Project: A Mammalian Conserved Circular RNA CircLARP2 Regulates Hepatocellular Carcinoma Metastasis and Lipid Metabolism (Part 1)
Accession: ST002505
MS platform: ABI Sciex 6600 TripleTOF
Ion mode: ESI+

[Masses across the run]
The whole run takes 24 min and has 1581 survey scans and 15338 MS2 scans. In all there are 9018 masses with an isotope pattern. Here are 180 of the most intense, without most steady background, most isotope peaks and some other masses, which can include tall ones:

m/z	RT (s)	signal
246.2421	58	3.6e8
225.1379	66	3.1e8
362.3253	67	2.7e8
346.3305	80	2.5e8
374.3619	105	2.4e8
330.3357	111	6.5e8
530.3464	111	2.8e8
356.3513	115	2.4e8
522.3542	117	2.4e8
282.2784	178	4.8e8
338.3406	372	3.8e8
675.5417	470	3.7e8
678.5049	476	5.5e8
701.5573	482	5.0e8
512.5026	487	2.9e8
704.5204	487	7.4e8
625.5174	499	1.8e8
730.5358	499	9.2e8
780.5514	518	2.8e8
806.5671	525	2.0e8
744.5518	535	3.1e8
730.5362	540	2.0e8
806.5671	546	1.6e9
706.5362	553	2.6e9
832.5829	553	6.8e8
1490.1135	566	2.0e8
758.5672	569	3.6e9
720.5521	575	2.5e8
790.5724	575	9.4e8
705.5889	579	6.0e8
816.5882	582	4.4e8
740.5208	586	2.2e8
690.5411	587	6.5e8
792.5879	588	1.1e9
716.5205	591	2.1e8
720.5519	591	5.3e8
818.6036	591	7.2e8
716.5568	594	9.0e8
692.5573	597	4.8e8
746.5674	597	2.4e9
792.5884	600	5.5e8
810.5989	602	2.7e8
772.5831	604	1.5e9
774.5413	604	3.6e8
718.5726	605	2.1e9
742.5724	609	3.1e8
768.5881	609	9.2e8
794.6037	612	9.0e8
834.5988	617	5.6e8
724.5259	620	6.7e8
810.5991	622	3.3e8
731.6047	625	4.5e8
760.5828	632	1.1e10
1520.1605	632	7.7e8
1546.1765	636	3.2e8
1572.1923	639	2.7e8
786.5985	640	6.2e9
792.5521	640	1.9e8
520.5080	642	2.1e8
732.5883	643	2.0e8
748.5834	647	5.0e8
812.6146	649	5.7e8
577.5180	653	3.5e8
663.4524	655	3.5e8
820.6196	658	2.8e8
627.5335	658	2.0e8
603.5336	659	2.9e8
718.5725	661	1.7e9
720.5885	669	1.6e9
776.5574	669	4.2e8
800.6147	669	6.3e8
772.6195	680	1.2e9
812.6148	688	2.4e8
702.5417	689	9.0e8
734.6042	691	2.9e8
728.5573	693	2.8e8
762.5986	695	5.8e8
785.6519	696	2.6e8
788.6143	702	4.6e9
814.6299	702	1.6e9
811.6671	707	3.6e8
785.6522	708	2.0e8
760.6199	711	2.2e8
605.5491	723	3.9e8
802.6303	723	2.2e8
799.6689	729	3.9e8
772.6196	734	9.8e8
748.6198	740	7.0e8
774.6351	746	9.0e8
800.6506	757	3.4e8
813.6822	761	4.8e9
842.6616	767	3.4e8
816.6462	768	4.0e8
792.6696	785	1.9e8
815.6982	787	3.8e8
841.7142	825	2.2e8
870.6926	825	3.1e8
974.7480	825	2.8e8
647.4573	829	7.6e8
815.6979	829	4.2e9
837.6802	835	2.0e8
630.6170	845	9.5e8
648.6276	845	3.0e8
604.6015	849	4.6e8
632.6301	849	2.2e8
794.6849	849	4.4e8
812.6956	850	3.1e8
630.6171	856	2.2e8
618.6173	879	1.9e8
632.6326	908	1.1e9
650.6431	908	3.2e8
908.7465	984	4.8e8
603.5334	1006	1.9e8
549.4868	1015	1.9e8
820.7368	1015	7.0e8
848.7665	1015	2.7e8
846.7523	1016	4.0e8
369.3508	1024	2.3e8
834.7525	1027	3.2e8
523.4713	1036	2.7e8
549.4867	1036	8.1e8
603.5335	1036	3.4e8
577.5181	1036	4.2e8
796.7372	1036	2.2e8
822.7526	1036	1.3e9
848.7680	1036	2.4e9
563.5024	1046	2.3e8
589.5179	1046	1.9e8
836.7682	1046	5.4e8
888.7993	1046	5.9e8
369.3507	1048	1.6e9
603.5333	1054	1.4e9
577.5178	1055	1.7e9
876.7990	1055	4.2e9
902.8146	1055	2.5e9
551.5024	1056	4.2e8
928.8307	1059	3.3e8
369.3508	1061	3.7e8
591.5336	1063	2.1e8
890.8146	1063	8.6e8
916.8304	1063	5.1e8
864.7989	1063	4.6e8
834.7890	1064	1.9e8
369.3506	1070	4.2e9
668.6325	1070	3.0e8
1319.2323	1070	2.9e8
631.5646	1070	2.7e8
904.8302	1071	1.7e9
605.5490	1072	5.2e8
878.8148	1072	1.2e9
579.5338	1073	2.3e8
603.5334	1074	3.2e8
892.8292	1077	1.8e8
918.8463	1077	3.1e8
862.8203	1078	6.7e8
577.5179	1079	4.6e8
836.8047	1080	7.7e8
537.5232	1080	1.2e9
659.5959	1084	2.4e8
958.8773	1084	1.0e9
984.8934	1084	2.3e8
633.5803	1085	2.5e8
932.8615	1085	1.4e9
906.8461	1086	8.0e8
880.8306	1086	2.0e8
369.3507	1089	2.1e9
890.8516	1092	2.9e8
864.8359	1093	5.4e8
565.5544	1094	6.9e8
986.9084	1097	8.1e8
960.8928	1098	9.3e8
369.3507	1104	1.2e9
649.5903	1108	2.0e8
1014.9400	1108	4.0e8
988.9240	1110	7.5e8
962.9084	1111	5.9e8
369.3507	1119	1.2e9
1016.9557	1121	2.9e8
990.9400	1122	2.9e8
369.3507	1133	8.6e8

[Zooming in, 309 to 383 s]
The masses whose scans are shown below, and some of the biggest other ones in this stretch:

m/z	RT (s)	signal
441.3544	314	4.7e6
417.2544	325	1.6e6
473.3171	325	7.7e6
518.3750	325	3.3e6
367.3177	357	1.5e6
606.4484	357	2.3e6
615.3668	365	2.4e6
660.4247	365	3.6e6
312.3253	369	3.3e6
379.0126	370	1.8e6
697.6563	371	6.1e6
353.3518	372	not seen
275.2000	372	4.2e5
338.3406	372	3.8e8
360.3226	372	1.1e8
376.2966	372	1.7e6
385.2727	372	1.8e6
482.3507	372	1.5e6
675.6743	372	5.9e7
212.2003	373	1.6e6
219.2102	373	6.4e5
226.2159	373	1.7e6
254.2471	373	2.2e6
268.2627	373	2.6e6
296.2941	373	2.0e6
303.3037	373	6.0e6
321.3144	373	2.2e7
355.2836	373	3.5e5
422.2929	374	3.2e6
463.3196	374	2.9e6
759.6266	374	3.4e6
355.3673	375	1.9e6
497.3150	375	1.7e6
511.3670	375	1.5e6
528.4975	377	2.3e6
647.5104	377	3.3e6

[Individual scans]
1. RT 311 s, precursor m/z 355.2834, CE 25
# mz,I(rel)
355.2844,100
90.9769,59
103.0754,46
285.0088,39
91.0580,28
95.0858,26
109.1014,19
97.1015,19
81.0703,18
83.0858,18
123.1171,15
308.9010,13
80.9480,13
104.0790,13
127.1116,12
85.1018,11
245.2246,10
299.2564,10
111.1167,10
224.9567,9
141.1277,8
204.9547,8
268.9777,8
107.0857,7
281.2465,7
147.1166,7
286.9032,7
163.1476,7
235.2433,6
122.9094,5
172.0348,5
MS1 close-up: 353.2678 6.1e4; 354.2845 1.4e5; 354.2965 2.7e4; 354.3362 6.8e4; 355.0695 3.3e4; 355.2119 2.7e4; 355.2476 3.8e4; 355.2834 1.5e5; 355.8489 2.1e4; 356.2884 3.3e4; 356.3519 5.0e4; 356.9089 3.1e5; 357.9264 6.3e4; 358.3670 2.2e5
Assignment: Best ion formula, uncertain: C21H39O4+. This spectrum alone may not be enough to confirm it.

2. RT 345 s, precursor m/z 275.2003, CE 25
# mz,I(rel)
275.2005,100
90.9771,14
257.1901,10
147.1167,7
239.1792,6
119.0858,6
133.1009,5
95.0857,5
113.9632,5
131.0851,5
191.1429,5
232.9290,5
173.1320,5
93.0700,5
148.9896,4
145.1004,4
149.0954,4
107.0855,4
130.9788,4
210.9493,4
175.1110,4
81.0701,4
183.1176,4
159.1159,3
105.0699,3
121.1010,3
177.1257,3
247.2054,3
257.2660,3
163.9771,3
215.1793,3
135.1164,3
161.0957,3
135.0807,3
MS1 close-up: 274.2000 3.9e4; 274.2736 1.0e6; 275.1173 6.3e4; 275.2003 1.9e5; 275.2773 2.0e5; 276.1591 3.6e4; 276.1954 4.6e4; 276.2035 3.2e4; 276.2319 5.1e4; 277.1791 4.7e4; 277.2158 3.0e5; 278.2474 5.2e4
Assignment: The ion is C18H27O2+. The spectrum may be mixed.
Annotated peaks: 81.0701 C6H9+; 93.0700 C7H9+; 95.0857 C7H11+; 105.0699 C8H9+; 107.0855 C8H11+; 119.0858 C9H11+; 121.1010 C9H13+; 131.0851 C10H11+; 133.1009 C10H13+; 135.0807 C9H11O+; 135.1164 C10H15+; 145.1004 C11H13+; 147.1167 C11H15+; 149.0954 C10H13O+; 161.0957 C11H13O+; 173.1320 C13H17+; 175.1110 C12H15O+; 191.1429 C13H19O+ (loss of C5H8O); 215.1793 C16H23+ (loss of C2H4O2); 239.1792 C18H23+ (loss of 2 H2O); 247.2054 C17H27O+ (loss of CO); 257.1901 C18H25O+ (loss of H2O); 275.2005 C18H27O2+ precursor

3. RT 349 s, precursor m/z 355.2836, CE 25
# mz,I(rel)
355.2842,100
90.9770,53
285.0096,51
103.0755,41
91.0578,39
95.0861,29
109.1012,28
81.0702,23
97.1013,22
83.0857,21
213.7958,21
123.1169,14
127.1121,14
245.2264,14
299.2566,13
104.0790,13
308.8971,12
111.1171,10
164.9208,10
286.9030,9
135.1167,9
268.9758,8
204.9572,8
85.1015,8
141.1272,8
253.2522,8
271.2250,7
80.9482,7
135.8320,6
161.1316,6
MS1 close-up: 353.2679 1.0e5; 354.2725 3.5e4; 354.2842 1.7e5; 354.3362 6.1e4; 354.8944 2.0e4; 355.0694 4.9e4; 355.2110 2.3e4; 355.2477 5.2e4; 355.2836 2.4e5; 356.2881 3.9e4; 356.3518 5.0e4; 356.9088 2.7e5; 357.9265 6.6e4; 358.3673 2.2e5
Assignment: Best ion formula, uncertain: C21H39O4+. This spectrum alone may not be enough to confirm it.

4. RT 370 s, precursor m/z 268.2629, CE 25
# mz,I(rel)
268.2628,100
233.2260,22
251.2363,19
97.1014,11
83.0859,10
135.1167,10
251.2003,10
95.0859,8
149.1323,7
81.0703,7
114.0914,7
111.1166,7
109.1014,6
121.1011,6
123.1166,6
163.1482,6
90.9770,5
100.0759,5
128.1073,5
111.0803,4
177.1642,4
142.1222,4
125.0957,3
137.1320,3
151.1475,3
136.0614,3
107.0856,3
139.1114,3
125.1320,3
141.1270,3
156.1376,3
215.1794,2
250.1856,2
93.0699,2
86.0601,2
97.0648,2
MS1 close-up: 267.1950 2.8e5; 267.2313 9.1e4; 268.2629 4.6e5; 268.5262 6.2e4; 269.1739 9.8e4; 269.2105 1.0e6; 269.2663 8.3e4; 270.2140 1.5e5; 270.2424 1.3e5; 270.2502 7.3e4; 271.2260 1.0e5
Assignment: A weak lead: FA 17:1 amide, C17H33NO, [M+H]+.
Annotated peaks: 81.0703 C6H9+; 83.0859 C6H11+; 86.0601 C4H8NO+; 93.0699 C7H9+; 95.0859 C7H11+; 97.0648 C6H9O+; 97.1014 C7H13+; 100.0759 C5H10NO+; 107.0856 C8H11+; 109.1014 C8H13+; 111.0803 C7H11O+; 111.1166 C8H15+; 114.0914 C6H12NO+; 121.1011 C9H13+; 123.1166 C9H15+; 125.0957 C8H13O+; 125.1320 C9H17+; 128.1073 C7H14NO+; 135.1167 C10H15+; 137.1320 C10H17+; 139.1114 C9H15O+; 141.1270 C9H17O+; 142.1222 C8H16NO+; 151.1475 C11H19+; 156.1376 C9H18NO+; 233.2260 C17H29+ (loss of H2O + NH3); 251.2363 C17H31O+ (loss of NH3); 268.2628 C17H34NO+ precursor

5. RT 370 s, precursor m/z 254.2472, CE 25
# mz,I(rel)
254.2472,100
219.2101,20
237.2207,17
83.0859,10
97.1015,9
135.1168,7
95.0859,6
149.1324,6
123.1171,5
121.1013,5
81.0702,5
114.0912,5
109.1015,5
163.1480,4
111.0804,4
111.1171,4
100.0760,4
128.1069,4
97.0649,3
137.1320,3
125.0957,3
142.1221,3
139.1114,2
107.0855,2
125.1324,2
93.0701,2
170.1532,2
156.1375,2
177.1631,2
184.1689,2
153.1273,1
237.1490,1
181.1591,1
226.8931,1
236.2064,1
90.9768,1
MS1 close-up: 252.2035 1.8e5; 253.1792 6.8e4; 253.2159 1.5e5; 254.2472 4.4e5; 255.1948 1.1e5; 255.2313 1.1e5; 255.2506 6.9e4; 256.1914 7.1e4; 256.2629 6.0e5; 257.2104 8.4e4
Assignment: C16H32NO+; most likely C16H31NO as [M+H]+. No structure assigned. Class: Fatty Acyls.
Annotated peaks: 81.0702 C6H9+; 83.0859 C6H11+; 93.0701 C7H9+; 95.0859 C7H11+; 97.0649 C6H9O+; 97.1015 C7H13+; 100.0760 C5H10NO+; 107.0855 C8H11+; 109.1015 C8H13+; 111.0804 C7H11O+; 111.1171 C8H15+; 114.0912 C6H12NO+; 121.1013 C9H13+; 123.1171 C9H15+; 125.0957 C8H13O+; 125.1324 C9H17+; 128.1069 C7H14NO+; 135.1168 C10H15+; 137.1320 C10H17+; 139.1114 C9H15O+; 142.1221 C8H16NO+; 153.1273 C10H17O+; 156.1375 C9H18NO+ (loss of C7H14); 170.1532 C10H20NO+ (loss of C6H12); 177.1631 C13H21+; 181.1591 C12H21O+ (loss of C4H11N); 184.1689 C11H22NO+ (loss of C5H10); 219.2101 C16H27+ (loss of H2O + NH3); 237.2207 C16H29O+ (loss of NH3); 254.2472 C16H32NO+ precursor

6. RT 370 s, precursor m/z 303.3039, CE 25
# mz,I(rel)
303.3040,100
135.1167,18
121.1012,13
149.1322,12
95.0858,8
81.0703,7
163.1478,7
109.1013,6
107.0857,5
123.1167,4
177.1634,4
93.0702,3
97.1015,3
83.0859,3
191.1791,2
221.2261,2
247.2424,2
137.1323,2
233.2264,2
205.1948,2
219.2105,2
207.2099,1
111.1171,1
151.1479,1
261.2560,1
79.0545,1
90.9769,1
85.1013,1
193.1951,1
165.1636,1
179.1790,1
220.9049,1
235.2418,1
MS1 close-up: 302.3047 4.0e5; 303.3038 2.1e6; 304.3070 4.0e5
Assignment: The ion is C22H39+. Possibly formed in the source.
Annotated peaks: 79.0545 C6H7+; 81.0703 C6H9+; 83.0859 C6H11+; 85.1013 C6H13+; 93.0702 C7H9+; 95.0858 C7H11+; 97.1015 C7H13+; 107.0857 C8H11+; 109.1013 C8H13+; 111.1171 C8H15+; 121.1012 C9H13+; 123.1167 C9H15+; 135.1167 C10H15+; 137.1323 C10H17+; 149.1322 C11H17+; 151.1479 C11H19+; 163.1478 C12H19+; 177.1634 C13H21+; 191.1791 C14H23+; 205.1948 C15H25+ (loss of C7H14); 219.2105 C16H27+ (loss of C6H12); 221.2261 C16H29+ (loss of C6H10); 233.2264 C17H29+ (loss of C5H10); 247.2424 C18H31+ (loss of C4H8); 303.3040 C22H39+ precursor

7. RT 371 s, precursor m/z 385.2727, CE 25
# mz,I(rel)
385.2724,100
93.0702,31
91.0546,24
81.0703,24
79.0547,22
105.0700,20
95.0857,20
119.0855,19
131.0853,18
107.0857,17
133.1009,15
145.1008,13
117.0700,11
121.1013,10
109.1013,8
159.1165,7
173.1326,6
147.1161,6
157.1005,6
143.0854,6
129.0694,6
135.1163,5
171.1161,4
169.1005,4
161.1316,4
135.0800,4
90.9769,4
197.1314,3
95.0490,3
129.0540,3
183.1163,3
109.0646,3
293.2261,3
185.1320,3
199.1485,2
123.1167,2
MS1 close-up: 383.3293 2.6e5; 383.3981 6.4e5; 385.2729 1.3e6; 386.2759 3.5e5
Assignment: The ion is C25H37O3+.
Annotated peaks: 79.0547 C6H7+; 81.0703 C6H9+; 91.0546 C7H7+; 93.0702 C7H9+; 95.0490 C6H7O+; 95.0857 C7H11+; 105.0700 C8H9+; 107.0857 C8H11+; 109.0646 C7H9O+; 109.1013 C8H13+; 117.0700 C9H9+; 119.0855 C9H11+; 121.1013 C9H13+; 123.1167 C9H15+; 129.0540 C6H9O3+; 129.0694 C10H9+; 131.0853 C10H11+; 133.1009 C10H13+; 135.0800 C9H11O+; 135.1163 C10H15+; 143.0854 C11H11+; 145.1008 C11H13+; 147.1161 C11H15+; 157.1005 C12H13+; 159.1165 C12H15+; 169.1005 C13H13+; 171.1161 C13H15+; 173.1326 C13H17+; 183.1163 C14H15+; 185.1320 C14H17+; 199.1485 C15H19+; 293.2261 C22H29+ (loss of C3H8O3); 385.2724 C25H37O3+ precursor

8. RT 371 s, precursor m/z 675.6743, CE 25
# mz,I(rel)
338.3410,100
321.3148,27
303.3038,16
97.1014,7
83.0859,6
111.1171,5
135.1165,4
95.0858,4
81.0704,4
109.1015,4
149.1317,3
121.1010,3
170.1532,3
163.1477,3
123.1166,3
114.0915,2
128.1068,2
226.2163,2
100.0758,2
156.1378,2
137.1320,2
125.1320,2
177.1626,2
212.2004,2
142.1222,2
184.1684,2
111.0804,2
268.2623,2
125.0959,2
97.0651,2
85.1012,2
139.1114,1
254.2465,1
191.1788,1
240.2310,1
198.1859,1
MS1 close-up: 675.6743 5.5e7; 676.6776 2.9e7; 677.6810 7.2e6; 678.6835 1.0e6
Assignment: The ion is C44H87N2O2+.
Annotated peaks: 83.0859 C6H11+; 95.0858 C7H11+; 97.1014 C7H13+; 111.1171 C8H15+; 135.1165 C10H15+; 321.3148 C22H41O+; 338.3410 C22H44NO+

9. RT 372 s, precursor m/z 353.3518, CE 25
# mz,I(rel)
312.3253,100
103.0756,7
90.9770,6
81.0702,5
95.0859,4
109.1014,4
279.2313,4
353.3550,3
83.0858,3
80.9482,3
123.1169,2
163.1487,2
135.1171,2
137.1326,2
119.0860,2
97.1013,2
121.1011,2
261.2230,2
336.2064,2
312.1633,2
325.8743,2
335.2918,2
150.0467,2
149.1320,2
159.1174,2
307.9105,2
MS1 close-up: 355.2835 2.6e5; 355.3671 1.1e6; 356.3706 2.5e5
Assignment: Best ion formula, uncertain: C22H45N2O+.

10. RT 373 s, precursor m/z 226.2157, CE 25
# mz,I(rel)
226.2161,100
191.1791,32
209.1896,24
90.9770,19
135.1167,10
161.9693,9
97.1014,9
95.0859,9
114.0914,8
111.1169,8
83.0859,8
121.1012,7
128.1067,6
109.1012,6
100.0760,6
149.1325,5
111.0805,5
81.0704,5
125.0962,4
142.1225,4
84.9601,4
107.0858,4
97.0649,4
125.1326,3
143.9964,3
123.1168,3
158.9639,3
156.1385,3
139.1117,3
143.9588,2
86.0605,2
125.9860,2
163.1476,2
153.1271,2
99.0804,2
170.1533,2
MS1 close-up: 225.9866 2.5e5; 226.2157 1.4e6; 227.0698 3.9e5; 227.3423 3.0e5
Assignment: Best ion formula, uncertain: C14H28NO+.
Annotated peaks: 81.0704 C6H9+; 83.0859 C6H11+; 86.0605 C4H8NO+; 95.0859 C7H11+; 97.0649 C6H9O+; 97.1014 C7H13+; 99.0804 C6H11O+; 100.0760 C5H10NO+; 107.0858 C8H11+; 109.1012 C8H13+; 111.0805 C7H11O+; 111.1169 C8H15+; 114.0914 C6H12NO+; 121.1012 C9H13+; 123.1168 C9H15+; 125.0962 C8H13O+; 125.1326 C9H17+; 128.1067 C7H14NO+ (loss of C7H14); 139.1117 C9H15O+ (loss of C5H13N); 142.1225 C8H16NO+ (loss of C6H12); 149.1325 C11H17+; 153.1271 C10H17O+ (loss of C4H11N); 156.1385 C9H18NO+ (loss of C5H10); 163.1476 C12H19+; 170.1533 C10H20NO+ (loss of C4H8); 191.1791 C14H23+ (loss of H2O + NH3); 209.1896 C14H25O+ (loss of NH3); 226.2161 C14H28NO+ precursor

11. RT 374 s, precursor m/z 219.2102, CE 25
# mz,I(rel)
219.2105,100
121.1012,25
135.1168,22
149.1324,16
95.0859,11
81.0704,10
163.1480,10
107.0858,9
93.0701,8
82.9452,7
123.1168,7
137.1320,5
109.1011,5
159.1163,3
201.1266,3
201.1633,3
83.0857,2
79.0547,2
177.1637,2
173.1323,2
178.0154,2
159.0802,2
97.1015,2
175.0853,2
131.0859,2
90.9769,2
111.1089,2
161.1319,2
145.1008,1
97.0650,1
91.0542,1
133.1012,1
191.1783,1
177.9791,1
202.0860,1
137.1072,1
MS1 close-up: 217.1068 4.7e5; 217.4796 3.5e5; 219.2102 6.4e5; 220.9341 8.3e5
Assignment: Comes out with scan 5, whose fragments include this mass, so it may be a piece formed before the scan. From this scan alone: The ion is C16H27+.
Annotated peaks: 79.0547 C6H7+; 81.0704 C6H9+; 83.0857 C6H11+; 91.0542 C7H7+; 93.0701 C7H9+; 95.0859 C7H11+; 97.1015 C7H13+; 107.0858 C8H11+; 109.1011 C8H13+; 121.1012 C9H13+ (loss of C7H14); 123.1168 C9H15+ (loss of C7H12); 133.1012 C10H13+ (loss of C6H14); 135.1168 C10H15+ (loss of C6H12); 137.1320 C10H17+ (loss of C6H10); 149.1324 C11H17+ (loss of C5H10); 161.1319 C12H17+ (loss of C4H10); 163.1480 C12H19+ (loss of C4H8); 177.1637 C13H21+ (loss of C3H6); 219.2105 C16H27+ precursor

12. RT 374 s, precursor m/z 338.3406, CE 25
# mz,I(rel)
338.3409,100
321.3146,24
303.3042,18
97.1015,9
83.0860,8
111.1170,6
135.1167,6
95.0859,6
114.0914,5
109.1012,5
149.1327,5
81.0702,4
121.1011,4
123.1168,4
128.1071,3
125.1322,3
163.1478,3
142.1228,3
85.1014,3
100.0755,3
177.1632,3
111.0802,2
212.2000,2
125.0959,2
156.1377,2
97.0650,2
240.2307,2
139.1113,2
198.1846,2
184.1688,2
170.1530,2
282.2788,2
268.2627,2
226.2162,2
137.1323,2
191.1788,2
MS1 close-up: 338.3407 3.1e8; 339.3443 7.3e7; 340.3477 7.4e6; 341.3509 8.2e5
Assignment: The ion is C22H44NO+.
Annotated peaks: 81.0702 C6H9+; 83.0860 C6H11+; 85.1014 C6H13+; 95.0859 C7H11+; 97.0650 C6H9O+; 97.1015 C7H13+; 100.0755 C5H10NO+; 109.1012 C8H13+; 111.0802 C7H11O+; 111.1170 C8H15+; 114.0914 C6H12NO+; 121.1011 C9H13+; 123.1168 C9H15+; 125.0959 C8H13O+; 125.1322 C9H17+; 128.1071 C7H14NO+; 135.1167 C10H15+; 137.1323 C10H17+; 139.1113 C9H15O+; 142.1228 C8H16NO+; 149.1327 C11H17+; 156.1377 C9H18NO+; 163.1478 C12H19+; 177.1632 C13H21+; 198.1846 C12H24NO+; 226.2162 C14H28NO+; 282.2788 C18H36NO+ (loss of C4H8); 303.3042 C22H39+ (loss of H2O + NH3); 321.3146 C22H41O+ (loss of NH3); 338.3409 C22H44NO+ precursor

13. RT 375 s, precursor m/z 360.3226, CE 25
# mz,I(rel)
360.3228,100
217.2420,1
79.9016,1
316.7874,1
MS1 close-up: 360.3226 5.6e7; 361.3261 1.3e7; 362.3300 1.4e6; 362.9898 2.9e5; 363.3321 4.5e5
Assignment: Appears at about the same time as scan 12, and the two masses fit one molecule, C22H43NO, as [M+H]+ there and [M+Na]+ here. That would make the ion C22H43NNaO+.

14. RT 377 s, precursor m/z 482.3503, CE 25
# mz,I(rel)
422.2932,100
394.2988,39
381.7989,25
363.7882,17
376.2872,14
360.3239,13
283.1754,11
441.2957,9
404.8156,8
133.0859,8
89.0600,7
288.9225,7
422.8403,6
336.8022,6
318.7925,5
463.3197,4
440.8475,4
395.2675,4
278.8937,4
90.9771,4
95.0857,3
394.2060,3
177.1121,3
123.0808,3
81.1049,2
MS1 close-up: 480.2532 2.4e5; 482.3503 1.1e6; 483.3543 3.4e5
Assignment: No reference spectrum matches. Formula candidates: C24H52NO6S+ 0.15. By mass alone: 133.0859 C6H13O3+, 89.0600 C4H9O2+.

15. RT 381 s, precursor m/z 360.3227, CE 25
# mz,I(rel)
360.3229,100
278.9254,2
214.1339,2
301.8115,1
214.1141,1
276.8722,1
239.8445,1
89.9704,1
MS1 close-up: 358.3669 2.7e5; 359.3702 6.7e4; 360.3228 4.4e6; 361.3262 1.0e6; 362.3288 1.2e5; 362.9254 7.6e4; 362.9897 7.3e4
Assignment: Comes out with scan 12, and the two masses fit one molecule, C22H43NO, as [M+H]+ there and [M+Na]+ here. That would make the ion C22H43NNaO+.

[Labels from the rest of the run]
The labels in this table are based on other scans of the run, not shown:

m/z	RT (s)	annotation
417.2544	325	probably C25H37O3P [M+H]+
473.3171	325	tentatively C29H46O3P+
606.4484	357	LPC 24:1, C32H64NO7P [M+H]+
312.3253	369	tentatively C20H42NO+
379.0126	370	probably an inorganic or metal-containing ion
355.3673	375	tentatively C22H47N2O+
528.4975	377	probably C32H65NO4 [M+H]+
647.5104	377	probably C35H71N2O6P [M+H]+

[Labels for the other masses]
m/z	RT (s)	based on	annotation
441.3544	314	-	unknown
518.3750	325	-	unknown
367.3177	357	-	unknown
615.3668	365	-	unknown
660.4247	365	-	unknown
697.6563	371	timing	probably [2M+Na]+ of the molecule that gives 338.3406 (C22H43NO)
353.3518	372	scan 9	tentatively C22H45N2O+ (not in the survey scan, so doubtful)
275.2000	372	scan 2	C18H27O2+ (the spectrum may be mixed)
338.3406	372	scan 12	C22H44NO+, which with 360.3226, 376.2966, 675.6743, 697.6563, 321.3144 and 303.3037 fits [M+H]+ of C22H43NO
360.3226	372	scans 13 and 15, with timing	probably [M+Na]+ of the molecule that gives 338.3406 (C22H43NO)
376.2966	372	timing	probably [M+K]+ of the molecule that gives 338.3406 (C22H43NO)
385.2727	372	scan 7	C25H37O3+
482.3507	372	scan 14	unknown
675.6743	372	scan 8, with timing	probably [2M+H]+ of the molecule that gives 338.3406 (C22H43NO)
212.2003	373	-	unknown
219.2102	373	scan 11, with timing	C16H27+, probably an in-source fragment of the molecule that gives 254.2471 (C16H31NO)
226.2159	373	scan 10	tentatively C14H28NO+
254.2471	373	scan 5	probably C16H31NO [M+H]+
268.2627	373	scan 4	tentatively FA 17:1 amide, C17H33NO [M+H]+, usually a lab contaminant
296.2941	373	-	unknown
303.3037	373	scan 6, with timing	C22H39+, probably an in-source fragment of the molecule that gives 338.3406 (C22H43NO)
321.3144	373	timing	probably [M+H-NH3]+ of the molecule that gives 338.3406 (C22H43NO)
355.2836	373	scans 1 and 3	tentatively C21H39O4+
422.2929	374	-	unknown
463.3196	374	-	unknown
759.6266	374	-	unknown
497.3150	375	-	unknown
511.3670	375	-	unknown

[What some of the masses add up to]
- At 372 s, 7 masses probably come from one molecule, C22H43NO: 338.3406 [M+H]+, 360.3226 [M+Na]+, 376.2966 [M+K]+, 675.6743 [2M+H]+, 697.6563 [2M+Na]+, 321.3144 [M+H-NH3]+ and 303.3037 fragment.
- At 373 s, 2 masses probably come from one molecule, C16H31NO: 254.2471 [M+H]+ and 219.2102 fragment.